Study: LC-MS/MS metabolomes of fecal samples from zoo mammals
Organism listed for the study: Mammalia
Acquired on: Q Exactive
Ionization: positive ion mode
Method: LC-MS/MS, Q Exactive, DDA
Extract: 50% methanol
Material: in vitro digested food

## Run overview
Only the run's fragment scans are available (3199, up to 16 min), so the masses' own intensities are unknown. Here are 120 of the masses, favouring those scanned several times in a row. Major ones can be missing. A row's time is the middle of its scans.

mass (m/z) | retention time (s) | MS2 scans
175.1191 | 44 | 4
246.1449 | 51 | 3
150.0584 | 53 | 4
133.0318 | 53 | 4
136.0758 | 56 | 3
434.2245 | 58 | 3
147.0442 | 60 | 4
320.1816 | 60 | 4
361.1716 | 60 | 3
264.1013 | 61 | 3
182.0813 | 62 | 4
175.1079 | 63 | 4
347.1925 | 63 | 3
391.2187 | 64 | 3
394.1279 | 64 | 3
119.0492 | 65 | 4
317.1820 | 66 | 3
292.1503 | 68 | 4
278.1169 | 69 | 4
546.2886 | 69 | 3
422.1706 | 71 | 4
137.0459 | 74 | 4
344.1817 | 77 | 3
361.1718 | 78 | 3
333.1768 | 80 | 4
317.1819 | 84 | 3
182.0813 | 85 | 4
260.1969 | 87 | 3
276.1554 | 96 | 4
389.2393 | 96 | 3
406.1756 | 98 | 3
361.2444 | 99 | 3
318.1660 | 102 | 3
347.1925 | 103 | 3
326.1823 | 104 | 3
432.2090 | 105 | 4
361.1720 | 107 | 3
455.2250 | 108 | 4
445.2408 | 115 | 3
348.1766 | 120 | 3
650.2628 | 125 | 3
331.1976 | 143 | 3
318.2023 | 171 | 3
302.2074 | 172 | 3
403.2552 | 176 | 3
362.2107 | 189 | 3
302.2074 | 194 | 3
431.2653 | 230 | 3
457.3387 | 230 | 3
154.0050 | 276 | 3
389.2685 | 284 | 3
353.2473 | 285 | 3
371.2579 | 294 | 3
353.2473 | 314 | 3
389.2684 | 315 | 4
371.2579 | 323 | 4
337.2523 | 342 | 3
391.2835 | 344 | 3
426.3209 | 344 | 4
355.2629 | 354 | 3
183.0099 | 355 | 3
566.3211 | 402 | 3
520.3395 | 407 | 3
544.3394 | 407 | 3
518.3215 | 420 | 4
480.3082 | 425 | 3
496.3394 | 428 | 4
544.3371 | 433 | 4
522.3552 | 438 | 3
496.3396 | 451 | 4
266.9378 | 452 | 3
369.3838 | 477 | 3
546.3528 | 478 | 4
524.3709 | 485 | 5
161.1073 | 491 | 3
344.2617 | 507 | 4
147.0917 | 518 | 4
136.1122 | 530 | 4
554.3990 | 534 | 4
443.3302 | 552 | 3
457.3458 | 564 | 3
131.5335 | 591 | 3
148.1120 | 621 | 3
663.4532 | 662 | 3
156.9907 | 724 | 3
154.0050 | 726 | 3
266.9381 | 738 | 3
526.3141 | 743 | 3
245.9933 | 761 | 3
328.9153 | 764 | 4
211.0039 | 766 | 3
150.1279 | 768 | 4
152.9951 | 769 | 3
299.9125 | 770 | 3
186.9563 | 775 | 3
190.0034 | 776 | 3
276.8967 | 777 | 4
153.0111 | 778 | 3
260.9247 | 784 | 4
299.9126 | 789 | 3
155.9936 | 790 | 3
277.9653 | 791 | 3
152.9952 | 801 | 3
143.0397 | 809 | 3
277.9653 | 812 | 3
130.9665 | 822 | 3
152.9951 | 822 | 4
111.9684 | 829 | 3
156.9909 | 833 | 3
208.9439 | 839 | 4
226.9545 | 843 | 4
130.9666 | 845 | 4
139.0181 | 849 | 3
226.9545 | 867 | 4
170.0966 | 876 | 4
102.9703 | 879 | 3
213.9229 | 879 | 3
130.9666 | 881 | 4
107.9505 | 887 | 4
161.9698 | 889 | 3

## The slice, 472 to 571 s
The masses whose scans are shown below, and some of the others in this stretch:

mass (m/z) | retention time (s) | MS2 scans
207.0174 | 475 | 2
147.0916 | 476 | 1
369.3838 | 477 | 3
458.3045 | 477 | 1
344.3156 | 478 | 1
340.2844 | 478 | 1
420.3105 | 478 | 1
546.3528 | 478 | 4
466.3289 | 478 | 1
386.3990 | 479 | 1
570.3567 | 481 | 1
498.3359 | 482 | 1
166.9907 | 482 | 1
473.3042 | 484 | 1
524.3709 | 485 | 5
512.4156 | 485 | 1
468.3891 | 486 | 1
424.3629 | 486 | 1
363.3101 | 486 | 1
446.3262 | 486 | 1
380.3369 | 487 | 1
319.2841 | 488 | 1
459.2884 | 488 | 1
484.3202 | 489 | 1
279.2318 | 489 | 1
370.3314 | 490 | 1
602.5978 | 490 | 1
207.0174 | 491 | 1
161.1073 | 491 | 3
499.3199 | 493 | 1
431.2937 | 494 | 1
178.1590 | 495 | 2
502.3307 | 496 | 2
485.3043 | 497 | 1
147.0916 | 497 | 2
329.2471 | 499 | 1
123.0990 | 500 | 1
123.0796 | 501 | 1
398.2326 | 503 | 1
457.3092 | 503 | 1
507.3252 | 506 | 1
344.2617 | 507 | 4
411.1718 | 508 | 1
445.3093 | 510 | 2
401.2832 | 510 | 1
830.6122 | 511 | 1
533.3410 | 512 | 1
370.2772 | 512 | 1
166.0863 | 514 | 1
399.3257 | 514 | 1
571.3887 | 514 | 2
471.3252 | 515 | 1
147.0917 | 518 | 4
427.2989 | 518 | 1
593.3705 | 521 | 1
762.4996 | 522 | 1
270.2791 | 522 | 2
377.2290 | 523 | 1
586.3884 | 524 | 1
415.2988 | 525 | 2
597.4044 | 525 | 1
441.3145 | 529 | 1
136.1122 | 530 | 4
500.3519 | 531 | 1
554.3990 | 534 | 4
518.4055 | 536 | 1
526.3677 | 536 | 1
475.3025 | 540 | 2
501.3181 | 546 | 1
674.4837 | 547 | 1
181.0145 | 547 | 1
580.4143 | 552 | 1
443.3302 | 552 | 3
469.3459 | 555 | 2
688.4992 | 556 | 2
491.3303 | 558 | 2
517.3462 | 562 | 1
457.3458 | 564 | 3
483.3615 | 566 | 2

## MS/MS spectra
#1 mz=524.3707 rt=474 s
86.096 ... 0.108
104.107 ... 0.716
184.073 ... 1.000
[M+H]+ of LPC 18:0, C26H54NO7P (rule-based lipid annotation).
Fragment ions: m/z 184.073 C5H15NO4P+; m/z 104.107 C5H14NO+; m/z 86.096 C5H12N+

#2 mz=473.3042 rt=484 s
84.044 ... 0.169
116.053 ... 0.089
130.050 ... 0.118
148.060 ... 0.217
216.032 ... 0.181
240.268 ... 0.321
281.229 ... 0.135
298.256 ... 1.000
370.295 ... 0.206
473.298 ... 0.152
Likely formula C24H44N2O5S ([M+H]+, ion C24H45N2O5S+). Confidence 0.82.
Fragment ions: m/z 370.295 C21H40NO4+; m/z 298.256 C18H36NS+; m/z 281.229 C18H33S+; m/z 240.268 C16H34N+; m/z 216.032 C8H10NO4S+; m/z 148.060 C5H10NO4+; m/z 130.050 C5H8NO3+; m/z 116.053 C5H10NS+; m/z 84.044 C4H6NO+
Possible structures for C24H44N2O5S [M+H]+ (probability): CCCCCCCCCCCCCCCC1NC(C(=O)NC(CCC(=O)O)C(=O)O)CS1 (in silico): 0.18; not listed: 0.82

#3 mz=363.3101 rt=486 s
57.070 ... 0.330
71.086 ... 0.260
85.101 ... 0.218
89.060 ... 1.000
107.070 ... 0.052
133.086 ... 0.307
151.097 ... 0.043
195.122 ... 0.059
[M+H]+ of 3,6,9,12-Tetraoxatetracosan-1-ol (C20H42O5); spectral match. CCCCCCCCCCCCOCCOCCOCCOCCO Chain, branch and double-bond positions are not determined.
Fragment ions: m/z 195.122 C8H19O5+; m/z 151.097 C6H15O4+; m/z 107.070 C4H11O3+; m/z 85.101 C6H13+; m/z 71.086 C5H11+; m/z 57.070 C4H9+

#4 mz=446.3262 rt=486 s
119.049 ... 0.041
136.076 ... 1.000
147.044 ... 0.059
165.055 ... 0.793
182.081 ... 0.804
The ion is C27H44NO4+. Confidence 1.00. Class: Carboxylic acids and derivatives.
Fragment ions: m/z 182.081 C9H12NO3+; m/z 165.055 C9H9O3+; m/z 147.044 C9H7O2+; m/z 136.076 C8H10NO+; m/z 119.049 C8H7O+

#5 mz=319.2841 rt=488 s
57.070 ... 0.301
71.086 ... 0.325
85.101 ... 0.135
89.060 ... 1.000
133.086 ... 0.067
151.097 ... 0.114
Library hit: Triethylene Glycol Monododecyl Ether; C18H38O4; [M+H]+; C(CCCCCCCC)CCCOCCOCCOCCO. Chain, branch and double-bond positions are not determined.
Fragment ions: m/z 151.097 C6H15O4+; m/z 85.101 C6H13+; m/z 71.086 C5H11+; m/z 57.070 C4H9+

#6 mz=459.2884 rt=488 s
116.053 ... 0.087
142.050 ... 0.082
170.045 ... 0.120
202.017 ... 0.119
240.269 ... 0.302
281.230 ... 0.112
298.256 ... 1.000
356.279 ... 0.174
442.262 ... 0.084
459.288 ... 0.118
The ion is C23H43N2O5S+. Confidence 0.99.
Fragment ions: m/z 459.288 C23H43N2O5S+ (precursor); m/z 442.262 C23H40NO5S+ (NH3 lost); m/z 356.279 C20H38NO4+; m/z 298.256 C18H36NS+; m/z 281.230 C18H33S+; m/z 240.269 C16H34N+; m/z 202.017 C7H8NO4S+; m/z 170.045 C7H8NO4+; m/z 142.050 C6H8NO3+; m/z 116.053 C5H10NS+

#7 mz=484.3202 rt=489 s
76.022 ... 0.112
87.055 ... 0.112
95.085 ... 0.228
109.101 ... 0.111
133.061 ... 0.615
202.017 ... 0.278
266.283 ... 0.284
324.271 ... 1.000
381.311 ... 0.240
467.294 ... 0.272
Neutral losses: NH3 to 467.294. Tentative formulas, best first: C25H46N3O4S+, score 0.74. If C25H46N3O4S+: assigned ions: 467.294 C25H43N2O4S+, 381.311 C22H41N2O3+, 324.271 C20H38NS+, 266.283 C18H36N+, 202.017 C7H8NO4S+, 133.061 C4H9N2O3+, 109.101 C8H13+, 95.085 C7H11+, 87.055 C3H7N2O+, 76.022 C2H6NS+.

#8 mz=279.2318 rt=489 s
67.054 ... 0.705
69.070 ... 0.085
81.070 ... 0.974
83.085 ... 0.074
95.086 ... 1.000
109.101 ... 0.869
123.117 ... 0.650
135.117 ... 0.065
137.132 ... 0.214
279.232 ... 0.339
The ion is C18H31O2+. Confidence 1.00.
Fragment ions: m/z 279.232 C18H31O2+ (precursor); m/z 137.132 C10H17+; m/z 135.117 C10H15+; m/z 123.117 C9H15+; m/z 109.101 C8H13+; m/z 95.086 C7H11+; m/z 83.085 C6H11+; m/z 81.070 C6H9+; m/z 69.070 C5H9+; m/z 67.054 C5H7+

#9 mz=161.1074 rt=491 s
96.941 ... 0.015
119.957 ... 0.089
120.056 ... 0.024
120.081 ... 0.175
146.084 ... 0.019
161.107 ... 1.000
The ion is C10H13N2+. Confidence 0.99.
Fragment ions: m/z 161.107 C10H13N2+ (precursor); m/z 146.084 C9H10N2+•; m/z 120.081 C8H10N+ (C2H3N lost)

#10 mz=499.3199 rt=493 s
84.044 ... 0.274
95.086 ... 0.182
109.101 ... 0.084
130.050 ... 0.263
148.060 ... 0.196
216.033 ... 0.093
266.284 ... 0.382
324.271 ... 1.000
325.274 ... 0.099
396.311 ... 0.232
Ion formula probably C26H47N2O5S+. Confidence 0.74.
Fragment ions: m/z 396.311 C23H42NO4+; m/z 324.271 C20H38NS+; m/z 266.284 C18H36N+; m/z 216.033 C8H10NO4S+; m/z 148.060 C5H10NO4+; m/z 130.050 C5H8NO3+; m/z 109.101 C8H13+; m/z 95.086 C7H11+; m/z 84.044 C4H6NO+

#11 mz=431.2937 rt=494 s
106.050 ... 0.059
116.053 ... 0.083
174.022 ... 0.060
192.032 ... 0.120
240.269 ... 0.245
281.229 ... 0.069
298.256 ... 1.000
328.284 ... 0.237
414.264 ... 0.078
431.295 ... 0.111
Tentative formulas, best first: C22H43N2O4S+, score 0.89. Top candidate: [M+H]+ of C22H42N2O4S. If C22H43N2O4S+: assigned ions: 328.284 C19H38NO3+, 298.256 C18H36NS+, 281.229 C18H33S+, 240.269 C16H34N+, 192.032 C6H10NO4S+, 174.022 C6H8NO3S+, 116.053 C5H10NS+, 106.050 C3H8NO3+.

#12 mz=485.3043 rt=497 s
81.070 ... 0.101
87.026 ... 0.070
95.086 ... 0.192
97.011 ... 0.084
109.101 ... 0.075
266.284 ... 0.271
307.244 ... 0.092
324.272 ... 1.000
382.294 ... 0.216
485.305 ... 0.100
Likely formula C25H44N2O5S ([M+H]+, ion C25H45N2O5S+). Confidence 0.84.
Fragment ions: m/z 485.305 C25H45N2O5S+ (precursor); m/z 382.294 C22H40NO4+; m/z 324.272 C20H38NS+; m/z 266.284 C18H36N+; m/z 109.101 C8H13+; m/z 97.011 C5H5S+; m/z 95.086 C7H11+; m/z 87.026 C4H7S+; m/z 81.070 C6H9+

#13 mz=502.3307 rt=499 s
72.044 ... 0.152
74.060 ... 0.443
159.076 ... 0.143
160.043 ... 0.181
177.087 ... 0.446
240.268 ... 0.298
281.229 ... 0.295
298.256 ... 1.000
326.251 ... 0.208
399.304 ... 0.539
Ion formula probably C25H48N3O5S+. Another ion of the same compound would help confirm this. Confidence 0.81.
Fragment ions: m/z 399.304 C22H43N2O2S+; m/z 326.251 C19H36NOS+; m/z 298.256 C18H36NS+; m/z 281.229 C18H33S+; m/z 240.268 C16H34N+; m/z 177.087 C6H13N2O4+; m/z 160.043 C6H10NO2S+; m/z 159.076 C6H11N2O3+; m/z 74.060 C3H8NO+; m/z 72.044 C3H6NO+

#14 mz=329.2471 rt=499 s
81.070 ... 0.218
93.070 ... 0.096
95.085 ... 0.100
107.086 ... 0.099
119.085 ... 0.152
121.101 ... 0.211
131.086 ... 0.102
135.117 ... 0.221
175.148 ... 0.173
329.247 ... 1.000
The ion is C22H33O2+. Confidence 1.00.
Fragment ions: m/z 329.247 C22H33O2+ (precursor); m/z 175.148 C13H19+; m/z 135.117 C10H15+; m/z 131.086 C10H11+; m/z 121.101 C9H13+; m/z 119.085 C9H11+; m/z 107.086 C8H11+; m/z 95.085 C7H11+; m/z 93.070 C7H9+; m/z 81.070 C6H9+

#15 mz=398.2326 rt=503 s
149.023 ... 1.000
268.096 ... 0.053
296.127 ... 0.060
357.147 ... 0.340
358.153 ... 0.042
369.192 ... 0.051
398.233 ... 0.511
The ion is C24H32NO4+. Confidence 1.00.
Fragment ions: m/z 398.233 C24H32NO4+ (precursor); m/z 296.127 C18H18NO3+; m/z 268.096 C16H14NO3+; m/z 149.023 C8H5O3+

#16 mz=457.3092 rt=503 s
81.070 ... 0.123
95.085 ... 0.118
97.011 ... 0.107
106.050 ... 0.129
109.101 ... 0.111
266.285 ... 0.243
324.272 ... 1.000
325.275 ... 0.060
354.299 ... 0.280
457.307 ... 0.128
Ion formula probably C24H45N2O4S+. Confidence 0.74.
Fragment ions: m/z 457.307 C24H45N2O4S+ (precursor); m/z 354.299 C21H40NO3+; m/z 324.272 C20H38NS+; m/z 266.285 C18H36N+; m/z 109.101 C8H13+; m/z 106.050 C3H8NO3+; m/z 97.011 C5H5S+; m/z 95.085 C7H11+; m/z 81.070 C6H9+

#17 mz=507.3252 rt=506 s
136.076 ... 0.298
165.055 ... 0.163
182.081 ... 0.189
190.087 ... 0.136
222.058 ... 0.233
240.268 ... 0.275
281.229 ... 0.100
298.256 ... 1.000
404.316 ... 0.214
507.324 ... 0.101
Tentative formulas, best first: C28H47N2O4S+, score 0.89. If C28H47N2O4S+: assigned product ions: 404.316 C25H42NO3+, 298.256 C18H36NS+, 281.229 C18H33S+, 240.268 C16H34N+, 222.058 C11H12NO2S+, 190.087 C11H12NO2+, 182.081 C9H12NO3+, 165.055 C9H9O3+, 136.076 C8H10NO+.

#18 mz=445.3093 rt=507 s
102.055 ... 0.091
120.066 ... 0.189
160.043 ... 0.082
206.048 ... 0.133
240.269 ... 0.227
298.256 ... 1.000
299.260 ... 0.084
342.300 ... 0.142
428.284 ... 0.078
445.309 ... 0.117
Likely formula C23H44N2O4S ([M+H]+, ion C23H45N2O4S+). Confidence 0.87. Class: Carboxylic acids and derivatives.
Fragment ions: m/z 445.309 C23H45N2O4S+ (precursor); m/z 428.284 C23H42NO4S+ (NH3 lost); m/z 342.300 C20H40NO3+; m/z 298.256 C18H36NS+; m/z 240.269 C16H34N+; m/z 206.048 C7H12NO4S+; m/z 160.043 C6H10NO2S+; m/z 120.066 C4H10NO3+; m/z 102.055 C4H8NO2+
Possible structures for C23H44N2O4S [M+H]+ (probability): CCCCCCCCCCCCCCCC1NC(C(=O)NC(C(=O)O)C(C)O)CS1 (in silico): 0.17; not listed: 0.83

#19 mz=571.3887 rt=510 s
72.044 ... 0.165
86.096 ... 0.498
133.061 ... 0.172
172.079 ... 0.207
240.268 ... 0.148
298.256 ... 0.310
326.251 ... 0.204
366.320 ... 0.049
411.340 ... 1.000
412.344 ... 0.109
Ion formula probably C29H55N4O5S+. Confidence 0.70.
Fragment ions: m/z 411.340 C24H47N2OS+; m/z 366.320 C23H44NS+; m/z 326.251 C19H36NOS+; m/z 298.256 C18H36NS+; m/z 240.268 C16H34N+; m/z 172.079 C8H14NOS+; m/z 133.061 C4H9N2O3+; m/z 86.096 C5H12N+; m/z 72.044 C3H6NO+

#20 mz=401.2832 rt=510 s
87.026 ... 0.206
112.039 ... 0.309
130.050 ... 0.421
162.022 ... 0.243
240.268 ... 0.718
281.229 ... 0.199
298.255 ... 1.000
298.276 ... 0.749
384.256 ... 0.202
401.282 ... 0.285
Likely formula C21H40N2O3S ([M+H]+, ion C21H41N2O3S+). Confidence 0.86.
Fragment ions: m/z 401.282 C21H41N2O3S+ (precursor); m/z 384.256 C21H38NO3S+ (NH3 lost); m/z 298.255 C18H36NS+; m/z 281.229 C18H33S+; m/z 240.268 C16H34N+; m/z 162.022 C5H8NO3S+; m/z 130.050 C5H8NO3+; m/z 112.039 C5H6NO2+; m/z 87.026 C4H7S+
Possible structures for C21H40N2O3S [M+H]+ (probability): CCCCCCCCCCCCCCCC1NC(C(=O)NCC(=O)O)CS1 (in silico): 0.19; not listed: 0.81

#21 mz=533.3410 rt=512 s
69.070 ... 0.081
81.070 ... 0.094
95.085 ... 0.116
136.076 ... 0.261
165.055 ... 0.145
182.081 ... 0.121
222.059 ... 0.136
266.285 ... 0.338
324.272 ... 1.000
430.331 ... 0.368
Small ions: 136.076 C8H10NO+, 95.085 C7H11+, 81.070 C6H9+, 69.070 C5H9+. Tentative formulas, best first: C30H49N2O4S+, score 0.49.

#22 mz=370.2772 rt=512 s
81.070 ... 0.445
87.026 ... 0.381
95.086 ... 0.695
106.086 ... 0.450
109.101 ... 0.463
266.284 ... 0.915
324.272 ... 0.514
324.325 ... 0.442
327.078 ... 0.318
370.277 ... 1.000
Ion formula probably C21H40NO2S+. Confidence 0.55.
Fragment ions: m/z 370.277 C21H40NO2S+ (precursor); m/z 324.272 C20H38NS+ (CH2O2 lost); m/z 266.284 C18H36N+; m/z 109.101 C8H13+; m/z 106.086 C4H12NO2+; m/z 95.086 C7H11+; m/z 87.026 C4H7S+; m/z 81.070 C6H9+
Possible structures for C21H39NO2S [M+H]+ (probability): CCCCCCCCC=CCCCCCCCC1NC(C(=O)O)CS1 (in silico): 0.21; not listed: 0.79

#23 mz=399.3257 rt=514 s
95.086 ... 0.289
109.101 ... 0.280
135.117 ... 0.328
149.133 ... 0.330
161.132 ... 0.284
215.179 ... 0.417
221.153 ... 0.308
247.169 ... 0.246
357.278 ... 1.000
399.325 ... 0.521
Likely formula C27H46O4 ([M+H-2H2O]+, ion C27H43O2+). Confidence 0.77.
Fragment ions: m/z 399.325 C27H43O2+ (precursor); m/z 357.278 C24H37O2+ (C3H6 lost); m/z 247.169 C16H23O2+; m/z 221.153 C14H21O2+; m/z 215.179 C16H23+; m/z 161.132 C12H17+; m/z 149.133 C11H17+; m/z 135.117 C10H15+; m/z 109.101 C8H13+; m/z 95.086 C7H11+
Possible structures for C27H46O4 [M+H-2H2O]+ (probability): CC(C)OC(=O)CCC(C)C1CCC2C3CCC4CC(O)CCC4(C)C3CC(O)C12C (in silico): 0.07; CCCOC(=O)CCC(C)C1CCC2C3CCC4CC(O)CCC4(C)C3CC(O)C12C: 0.07; CC(C)OC1CCC2(C)C(C1)CC(O)C1C2CCC2(C)C(C(C)CCC(=O)O)CCC12: 0.05; CC(C)OC1CC2CC(O)CCC2(C)C2CCC3(C)C(C(C)CCC(=O)O)CCC3C12: 0.03; not listed: 0.78

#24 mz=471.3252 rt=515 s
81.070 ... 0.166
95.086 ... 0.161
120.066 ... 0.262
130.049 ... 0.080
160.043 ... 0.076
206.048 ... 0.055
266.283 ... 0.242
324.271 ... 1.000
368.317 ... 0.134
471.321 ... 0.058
Small ions: 130.049 C5H8NO3+, 120.066 C4H10NO3+, 95.086 C7H11+, 81.070 C6H9+. Tentative formulas, best first: C25H47N2O4S+, score 0.40.

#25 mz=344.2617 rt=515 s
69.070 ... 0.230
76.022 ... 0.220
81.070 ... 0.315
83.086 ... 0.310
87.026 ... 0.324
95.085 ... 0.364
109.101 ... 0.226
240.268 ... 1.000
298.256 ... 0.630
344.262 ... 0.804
Likely formula C19H37NO2S ([M+H]+, ion C19H38NO2S+). Confidence 0.87.
Fragment ions: m/z 344.262 C19H38NO2S+ (precursor); m/z 298.256 C18H36NS+ (CH2O2 lost); m/z 240.268 C16H34N+; m/z 109.101 C8H13+; m/z 95.085 C7H11+; m/z 87.026 C4H7S+; m/z 83.086 C6H11+; m/z 81.070 C6H9+; m/z 76.022 C2H6NS+; m/z 69.070 C5H9+
Possible structures for C19H37NO2S [M+H]+ (probability): CCCCCCCCCCCCCCCC1NC(C(=O)O)CS1 (in silico): 0.22; not listed: 0.78

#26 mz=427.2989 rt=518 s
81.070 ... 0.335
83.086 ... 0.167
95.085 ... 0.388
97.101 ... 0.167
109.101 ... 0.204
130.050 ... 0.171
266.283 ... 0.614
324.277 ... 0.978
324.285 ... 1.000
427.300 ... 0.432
Ion formula probably C23H43N2O3S+. Another ion of the same compound would help confirm this. Confidence 0.61.
Fragment ions: m/z 427.300 C23H43N2O3S+ (precursor); m/z 266.283 C18H36N+; m/z 130.050 C5H8NO3+; m/z 109.101 C8H13+; m/z 97.101 C7H13+; m/z 95.085 C7H11+; m/z 83.086 C6H11+; m/z 81.070 C6H9+

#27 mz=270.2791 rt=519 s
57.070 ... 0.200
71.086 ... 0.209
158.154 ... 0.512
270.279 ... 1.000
Likely formula C17H35NO ([M+H]+, ion C17H36NO+). Confidence 0.97.
Fragment ions: m/z 270.279 C17H36NO+ (precursor); m/z 158.154 C9H20NO+; m/z 71.086 C5H11+; m/z 57.070 C4H9+
Possible structures for C17H35NO [M+H]+ (probability): N,N-bis(2-ethylhexyl)formamide, CCCCC(CC)CN(C=O)CC(CC)CCCC: 0.28; N,N-dioctylformamide, CCCCCCCCN(C=O)CCCCCCCC: 0.06; N-octylnonanamide, CCCCCCCCNC(=O)CCCCCCCC: 0.04; not listed: 0.62

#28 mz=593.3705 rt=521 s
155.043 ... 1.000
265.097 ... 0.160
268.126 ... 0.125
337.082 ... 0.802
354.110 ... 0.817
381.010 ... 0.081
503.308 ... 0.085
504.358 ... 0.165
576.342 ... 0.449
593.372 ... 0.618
Level 4: C29H54N4O5S | [M+Na]+.
Fragment ions: m/z 593.372 C29H54N4NaO5S+ (precursor); m/z 504.358 C27H51N3NaO2S+ (C2H3NO3 lost); m/z 354.110 C13H21N3NaO5S+; m/z 337.082 C13H18N2NaO5S+; m/z 268.126 C10H19N3NaO4+; m/z 155.043 C4H8N2NaO3+

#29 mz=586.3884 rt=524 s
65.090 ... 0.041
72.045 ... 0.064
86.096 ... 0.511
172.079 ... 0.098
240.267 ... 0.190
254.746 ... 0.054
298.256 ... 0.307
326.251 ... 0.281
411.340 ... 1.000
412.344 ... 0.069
Small ions: 86.096 C5H12N+, 72.045 C3H6NO+.

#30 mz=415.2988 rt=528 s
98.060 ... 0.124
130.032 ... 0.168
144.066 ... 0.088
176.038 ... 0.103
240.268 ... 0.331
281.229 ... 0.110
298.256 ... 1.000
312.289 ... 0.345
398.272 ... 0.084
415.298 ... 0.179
Likely formula C22H42N2O3S ([M+H]+, ion C22H43N2O3S+). Confidence 0.98. Class: Carboxylic acids and derivatives.
Fragment ions: m/z 415.298 C22H43N2O3S+ (precursor); m/z 398.272 C22H40NO3S+ (NH3 lost); m/z 312.289 C19H38NO2+; m/z 298.256 C18H36NS+; m/z 281.229 C18H33S+; m/z 240.268 C16H34N+; m/z 176.038 C6H10NO3S+; m/z 144.066 C6H10NO3+; m/z 130.032 C5H8NOS+; m/z 98.060 C5H8NO+
Possible structures for C22H42N2O3S [M+H]+ (probability): CCCCCCCCCCCCCCCC1NC(C(=O)NC(C)C(=O)O)CS1 (in silico): 0.17; not listed: 0.83

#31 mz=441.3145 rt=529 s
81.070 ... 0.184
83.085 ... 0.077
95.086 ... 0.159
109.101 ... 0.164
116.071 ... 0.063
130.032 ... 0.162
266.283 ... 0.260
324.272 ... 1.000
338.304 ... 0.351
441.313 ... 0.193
Ion formula probably C24H45N2O3S+. Confidence 0.80.
Fragment ions: m/z 441.313 C24H45N2O3S+ (precursor); m/z 324.272 C20H38NS+; m/z 130.032 C5H8NOS+; m/z 116.071 C5H10NO2+; m/z 109.101 C8H13+; m/z 95.086 C7H11+; m/z 83.085 C6H11+; m/z 81.070 C6H9+

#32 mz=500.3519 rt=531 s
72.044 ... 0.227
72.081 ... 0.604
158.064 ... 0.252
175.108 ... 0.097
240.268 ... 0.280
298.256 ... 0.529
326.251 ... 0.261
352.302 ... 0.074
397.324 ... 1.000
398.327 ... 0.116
Small ions: 72.081 C4H10N+, 72.044 C3H6NO+. Tentative formulas, best first: C26H50N3O4S+, score 0.13.

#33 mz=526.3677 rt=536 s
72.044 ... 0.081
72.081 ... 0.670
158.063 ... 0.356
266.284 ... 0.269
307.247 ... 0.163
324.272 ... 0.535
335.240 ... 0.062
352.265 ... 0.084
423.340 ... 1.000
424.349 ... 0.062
Small ions: 72.081 C4H10N+, 72.044 C3H6NO+.

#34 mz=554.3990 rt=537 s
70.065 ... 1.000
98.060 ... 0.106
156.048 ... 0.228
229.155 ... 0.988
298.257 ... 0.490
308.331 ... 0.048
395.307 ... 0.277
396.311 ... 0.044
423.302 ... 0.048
Likely formula C30H55N3O4S ([M+H]+, ion C30H56N3O4S+). Confidence 0.99. Class: Carboxylic acids and derivatives.
Fragment ions: m/z 308.331 C21H42N+; m/z 298.257 C18H36NS+; m/z 229.155 C11H21N2O3+; m/z 156.048 C7H10NOS+; m/z 98.060 C5H8NO+; m/z 70.065 C4H8N+

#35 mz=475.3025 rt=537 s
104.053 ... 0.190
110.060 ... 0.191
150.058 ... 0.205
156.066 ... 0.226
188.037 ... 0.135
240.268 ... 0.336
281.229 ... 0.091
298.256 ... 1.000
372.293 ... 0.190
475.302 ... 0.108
Tentative formulas, best first: C24H47N2O3S2+, score 0.53. Top candidate: [M+H]+ of C24H46N2O3S2. If C24H47N2O3S2+: fragment formulas: 372.293 C21H42NO2S+, 298.256 C18H36NS+, 281.229 C18H33S+, 240.268 C16H34N+, 188.037 C7H10NO3S+, 156.066 C7H10NO3+, 150.058 C5H12NO2S+, 110.060 C6H8NO+, 104.053 C4H10NS+.

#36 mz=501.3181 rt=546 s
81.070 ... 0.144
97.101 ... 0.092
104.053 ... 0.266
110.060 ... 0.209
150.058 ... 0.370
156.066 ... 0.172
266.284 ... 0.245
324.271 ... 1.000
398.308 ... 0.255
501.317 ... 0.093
Small ions: 156.066 C7H10NO3+, 110.060 C6H8NO+, 97.101 C7H13+, 81.070 C6H9+. Tentative formulas, best first: C26H49N2O3S2+, score 0.19.

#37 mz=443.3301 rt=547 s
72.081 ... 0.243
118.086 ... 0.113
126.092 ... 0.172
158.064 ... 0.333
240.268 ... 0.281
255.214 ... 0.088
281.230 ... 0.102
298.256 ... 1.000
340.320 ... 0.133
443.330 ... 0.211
Likely formula C24H46N2O3S ([M+H]+, ion C24H47N2O3S+). Confidence 0.90.
Fragment ions: m/z 443.330 C24H47N2O3S+ (precursor); m/z 340.320 C21H42NO2+; m/z 298.256 C18H36NS+; m/z 281.230 C18H33S+; m/z 255.214 C16H31S+; m/z 240.268 C16H34N+; m/z 158.064 C7H12NOS+; m/z 126.092 C7H12NO+; m/z 118.086 C5H12NO2+; m/z 72.081 C4H10N+
Possible structures for C24H46N2O3S [M+H]+ (probability): CCCCCCCCCCCCCCCC1NC(C(=O)NC(C(=O)O)C(C)C)CS1 (in silico): 0.16; not listed: 0.84

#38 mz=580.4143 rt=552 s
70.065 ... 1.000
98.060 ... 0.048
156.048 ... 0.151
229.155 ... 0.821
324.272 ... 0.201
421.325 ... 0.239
Ion formula probably C32H58N3O4S+. Confidence 0.74.
Fragment ions: m/z 421.325 C25H45N2OS+; m/z 324.272 C20H38NS+; m/z 229.155 C11H21N2O3+; m/z 156.048 C7H10NOS+; m/z 98.060 C5H8NO+; m/z 70.065 C4H8N+

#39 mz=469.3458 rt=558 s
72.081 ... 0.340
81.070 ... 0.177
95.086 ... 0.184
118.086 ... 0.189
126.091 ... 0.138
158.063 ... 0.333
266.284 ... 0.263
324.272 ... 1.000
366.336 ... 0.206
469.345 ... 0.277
Likely formula C26H48N2O3S ([M+H]+, ion C26H49N2O3S+). Confidence 0.78.
Fragment ions: m/z 469.345 C26H49N2O3S+ (precursor); m/z 366.336 C23H44NO2+; m/z 324.272 C20H38NS+; m/z 266.284 C18H36N+; m/z 158.063 C7H12NOS+; m/z 126.091 C7H12NO+; m/z 118.086 C5H12NO2+; m/z 95.086 C7H11+; m/z 81.070 C6H9+; m/z 72.081 C4H10N+
Possible structures for C26H48N2O3S [M+H]+ (probability): CCCCCC=CCC=CCCCCCCCCNC(CS)C(=O)NC(C(=O)O)C(C)C (in silico): 0.11; CC(C)C(NC(=O)C1CSC2(CCCCCCCCCCCCCCCCC2)N1)C(=O)O (in silico): 0.05; not listed: 0.84

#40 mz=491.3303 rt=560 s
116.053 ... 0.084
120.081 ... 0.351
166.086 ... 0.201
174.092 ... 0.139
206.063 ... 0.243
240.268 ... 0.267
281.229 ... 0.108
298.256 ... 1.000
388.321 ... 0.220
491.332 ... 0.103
Likely formula C28H46N2O3S ([M+H]+, ion C28H47N2O3S+). Confidence 0.97.
Fragment ions: m/z 491.332 C28H47N2O3S+ (precursor); m/z 388.321 C25H42NO2+; m/z 298.256 C18H36NS+; m/z 281.229 C18H33S+; m/z 240.268 C16H34N+; m/z 206.063 C11H12NOS+; m/z 174.092 C11H12NO+; m/z 166.086 C9H12NO2+; m/z 120.081 C8H10N+; m/z 116.053 C5H10NS+
Possible structures for C28H46N2O3S [M+H]+ (probability): CCCCCCCCCCCCCCCC1NC(C(=O)NC(Cc2ccccc2)C(=O)O)CS1 (in silico): 0.19; not listed: 0.81

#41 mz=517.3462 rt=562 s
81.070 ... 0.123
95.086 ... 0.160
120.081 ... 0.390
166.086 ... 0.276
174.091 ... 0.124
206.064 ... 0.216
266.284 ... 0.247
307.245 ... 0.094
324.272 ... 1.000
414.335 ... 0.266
Likely formula C30H48N2O3S ([M+H]+, ion C30H49N2O3S+). Confidence 0.93. Class: Carboxylic acids and derivatives.
Fragment ions: m/z 414.335 C27H44NO2+; m/z 324.272 C20H38NS+; m/z 307.245 C20H35S+; m/z 266.284 C18H36N+; m/z 206.064 C11H12NOS+; m/z 174.091 C11H12NO+; m/z 166.086 C9H12NO2+; m/z 120.081 C8H10N+; m/z 95.086 C7H11+; m/z 81.070 C6H9+
Possible structures for C30H48N2O3S [M+H]+ (probability): CCCCCC=CCC=CCCCCCCCCNC(CS)C(=O)NC(Cc1ccccc1)C(=O)O (in silico): 0.16; O=C(O)C(Cc1ccccc1)NC(=O)C1CSC2(CCCCCCCCCCCCCCCCC2)N1 (in silico): 0.05; not listed: 0.79

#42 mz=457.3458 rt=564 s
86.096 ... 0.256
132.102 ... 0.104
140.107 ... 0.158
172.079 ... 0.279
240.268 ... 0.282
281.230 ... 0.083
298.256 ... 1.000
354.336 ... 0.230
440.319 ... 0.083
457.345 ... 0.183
Likely formula C25H48N2O3S ([M+H]+, ion C25H49N2O3S+). Confidence 0.96. Class: Carboxylic acids and derivatives.
Fragment ions: m/z 457.345 C25H49N2O3S+ (precursor); m/z 440.319 C25H46NO3S+ (NH3 lost); m/z 354.336 C22H44NO2+; m/z 298.256 C18H36NS+; m/z 281.230 C18H33S+; m/z 240.268 C16H34N+; m/z 172.079 C8H14NOS+; m/z 140.107 C8H14NO+; m/z 132.102 C6H14NO2+; m/z 86.096 C5H12N+

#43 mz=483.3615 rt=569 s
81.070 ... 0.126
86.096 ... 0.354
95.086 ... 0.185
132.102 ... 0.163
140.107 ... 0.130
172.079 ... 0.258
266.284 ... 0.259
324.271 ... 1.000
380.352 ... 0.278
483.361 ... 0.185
Likely formula C27H50N2O3S ([M+H]+, ion C27H51N2O3S+). Confidence 0.90. Class: Carboxylic acids and derivatives.
Fragment ions: m/z 483.361 C27H51N2O3S+ (precursor); m/z 380.352 C24H46NO2+; m/z 324.271 C20H38NS+; m/z 266.284 C18H36N+; m/z 172.079 C8H14NOS+; m/z 140.107 C8H14NO+; m/z 132.102 C6H14NO2+; m/z 95.086 C7H11+; m/z 86.096 C5H12N+; m/z 81.070 C6H9+

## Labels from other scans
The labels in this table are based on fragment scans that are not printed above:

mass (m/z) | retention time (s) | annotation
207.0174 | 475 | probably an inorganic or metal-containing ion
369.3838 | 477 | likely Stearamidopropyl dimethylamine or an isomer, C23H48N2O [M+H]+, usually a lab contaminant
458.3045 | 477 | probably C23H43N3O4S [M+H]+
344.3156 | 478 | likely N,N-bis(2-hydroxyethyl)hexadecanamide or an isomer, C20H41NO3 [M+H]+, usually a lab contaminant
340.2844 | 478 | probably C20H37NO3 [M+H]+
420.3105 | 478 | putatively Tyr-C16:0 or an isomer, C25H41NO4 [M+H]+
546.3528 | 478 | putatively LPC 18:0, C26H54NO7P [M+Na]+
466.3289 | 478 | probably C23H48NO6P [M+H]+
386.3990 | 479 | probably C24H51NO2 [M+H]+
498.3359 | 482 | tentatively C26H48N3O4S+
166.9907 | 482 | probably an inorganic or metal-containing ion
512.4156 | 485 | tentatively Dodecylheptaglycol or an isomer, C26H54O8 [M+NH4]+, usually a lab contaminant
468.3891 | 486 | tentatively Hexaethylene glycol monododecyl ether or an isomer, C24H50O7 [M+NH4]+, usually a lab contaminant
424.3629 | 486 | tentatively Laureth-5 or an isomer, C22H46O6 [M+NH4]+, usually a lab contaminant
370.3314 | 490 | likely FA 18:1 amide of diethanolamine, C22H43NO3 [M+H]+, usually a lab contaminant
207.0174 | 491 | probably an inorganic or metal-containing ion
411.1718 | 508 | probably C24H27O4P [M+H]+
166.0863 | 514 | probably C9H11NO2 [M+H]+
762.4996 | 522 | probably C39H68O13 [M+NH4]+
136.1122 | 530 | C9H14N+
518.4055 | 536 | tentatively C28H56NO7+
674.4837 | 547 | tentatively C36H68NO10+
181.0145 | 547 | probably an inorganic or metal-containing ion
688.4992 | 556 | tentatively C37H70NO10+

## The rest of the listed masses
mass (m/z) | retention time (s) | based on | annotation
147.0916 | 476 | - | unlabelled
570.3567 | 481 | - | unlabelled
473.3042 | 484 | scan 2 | probably C24H44N2O5S [M+H]+
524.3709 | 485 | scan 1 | LPC 18:0, C26H54NO7P [M+H]+
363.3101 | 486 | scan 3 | putatively 3,6,9,12-Tetraoxatetracosan-1-ol or an isomer, C20H42O5 [M+H]+, usually a lab contaminant
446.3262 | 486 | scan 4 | C27H44NO4+
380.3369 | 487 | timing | probably [M+NH4]+ of the molecule that gives 363.3101 (putatively 3,6,9,12-Tetraoxatetracosan-1-ol or an isomer), usually a lab contaminant
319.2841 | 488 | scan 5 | putatively Triethylene Glycol Monododecyl Ether or an isomer, C18H38O4 [M+H]+, usually a lab contaminant
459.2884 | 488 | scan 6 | C23H43N2O5S+
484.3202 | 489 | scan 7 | unlabelled
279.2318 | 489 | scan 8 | C18H31O2+
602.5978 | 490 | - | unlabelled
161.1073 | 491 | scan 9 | C10H13N2+
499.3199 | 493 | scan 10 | tentatively C26H47N2O5S+
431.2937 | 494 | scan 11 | unlabelled
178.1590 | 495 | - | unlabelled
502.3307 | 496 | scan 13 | tentatively C25H48N3O5S+
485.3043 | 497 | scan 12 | probably C25H44N2O5S [M+H]+
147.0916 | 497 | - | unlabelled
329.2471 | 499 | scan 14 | C22H33O2+
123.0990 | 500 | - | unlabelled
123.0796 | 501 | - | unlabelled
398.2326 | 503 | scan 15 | C24H32NO4+
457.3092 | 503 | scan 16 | tentatively C24H45N2O4S+
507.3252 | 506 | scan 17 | unlabelled
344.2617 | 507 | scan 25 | probably C19H37NO2S [M+H]+
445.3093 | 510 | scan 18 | probably C23H44N2O4S [M+H]+
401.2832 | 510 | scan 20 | probably C21H40N2O3S [M+H]+
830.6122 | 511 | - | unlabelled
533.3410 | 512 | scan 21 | unlabelled
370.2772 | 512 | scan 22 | tentatively C21H40NO2S+
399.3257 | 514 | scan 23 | probably C27H46O4 [M+H-2H2O]+
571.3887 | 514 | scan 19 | tentatively C29H55N4O5S+
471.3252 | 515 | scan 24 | unlabelled
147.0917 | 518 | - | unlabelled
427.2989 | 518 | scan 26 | tentatively C23H43N2O3S+
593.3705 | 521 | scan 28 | probably C29H54N4O5S [M+Na]+
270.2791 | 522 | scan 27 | probably C17H35NO [M+H]+
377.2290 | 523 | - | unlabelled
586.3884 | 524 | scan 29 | unlabelled
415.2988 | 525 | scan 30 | probably C22H42N2O3S [M+H]+
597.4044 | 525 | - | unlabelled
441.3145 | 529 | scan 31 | tentatively C24H45N2O3S+
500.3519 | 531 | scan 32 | unlabelled
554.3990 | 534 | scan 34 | probably C30H55N3O4S [M+H]+
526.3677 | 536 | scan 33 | unlabelled
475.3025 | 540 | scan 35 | unlabelled
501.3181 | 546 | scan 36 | unlabelled
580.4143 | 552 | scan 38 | tentatively C32H58N3O4S+
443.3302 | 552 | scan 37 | probably C24H46N2O3S [M+H]+
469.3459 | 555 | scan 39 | probably C26H48N2O3S [M+H]+
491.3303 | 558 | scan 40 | probably C28H46N2O3S [M+H]+
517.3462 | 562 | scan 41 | probably C30H48N2O3S [M+H]+
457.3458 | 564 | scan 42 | probably C25H48N2O3S [M+H]+
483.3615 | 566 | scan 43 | probably C27H50N2O3S [M+H]+

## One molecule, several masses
- At 486 s, 2 masses probably come from one molecule, putatively 3,6,9,12-Tetraoxatetracosan-1-ol or an isomer (C20H42O5), usually a lab contaminant: 363.3101 [M+H]+ and 380.3369 [M+NH4]+.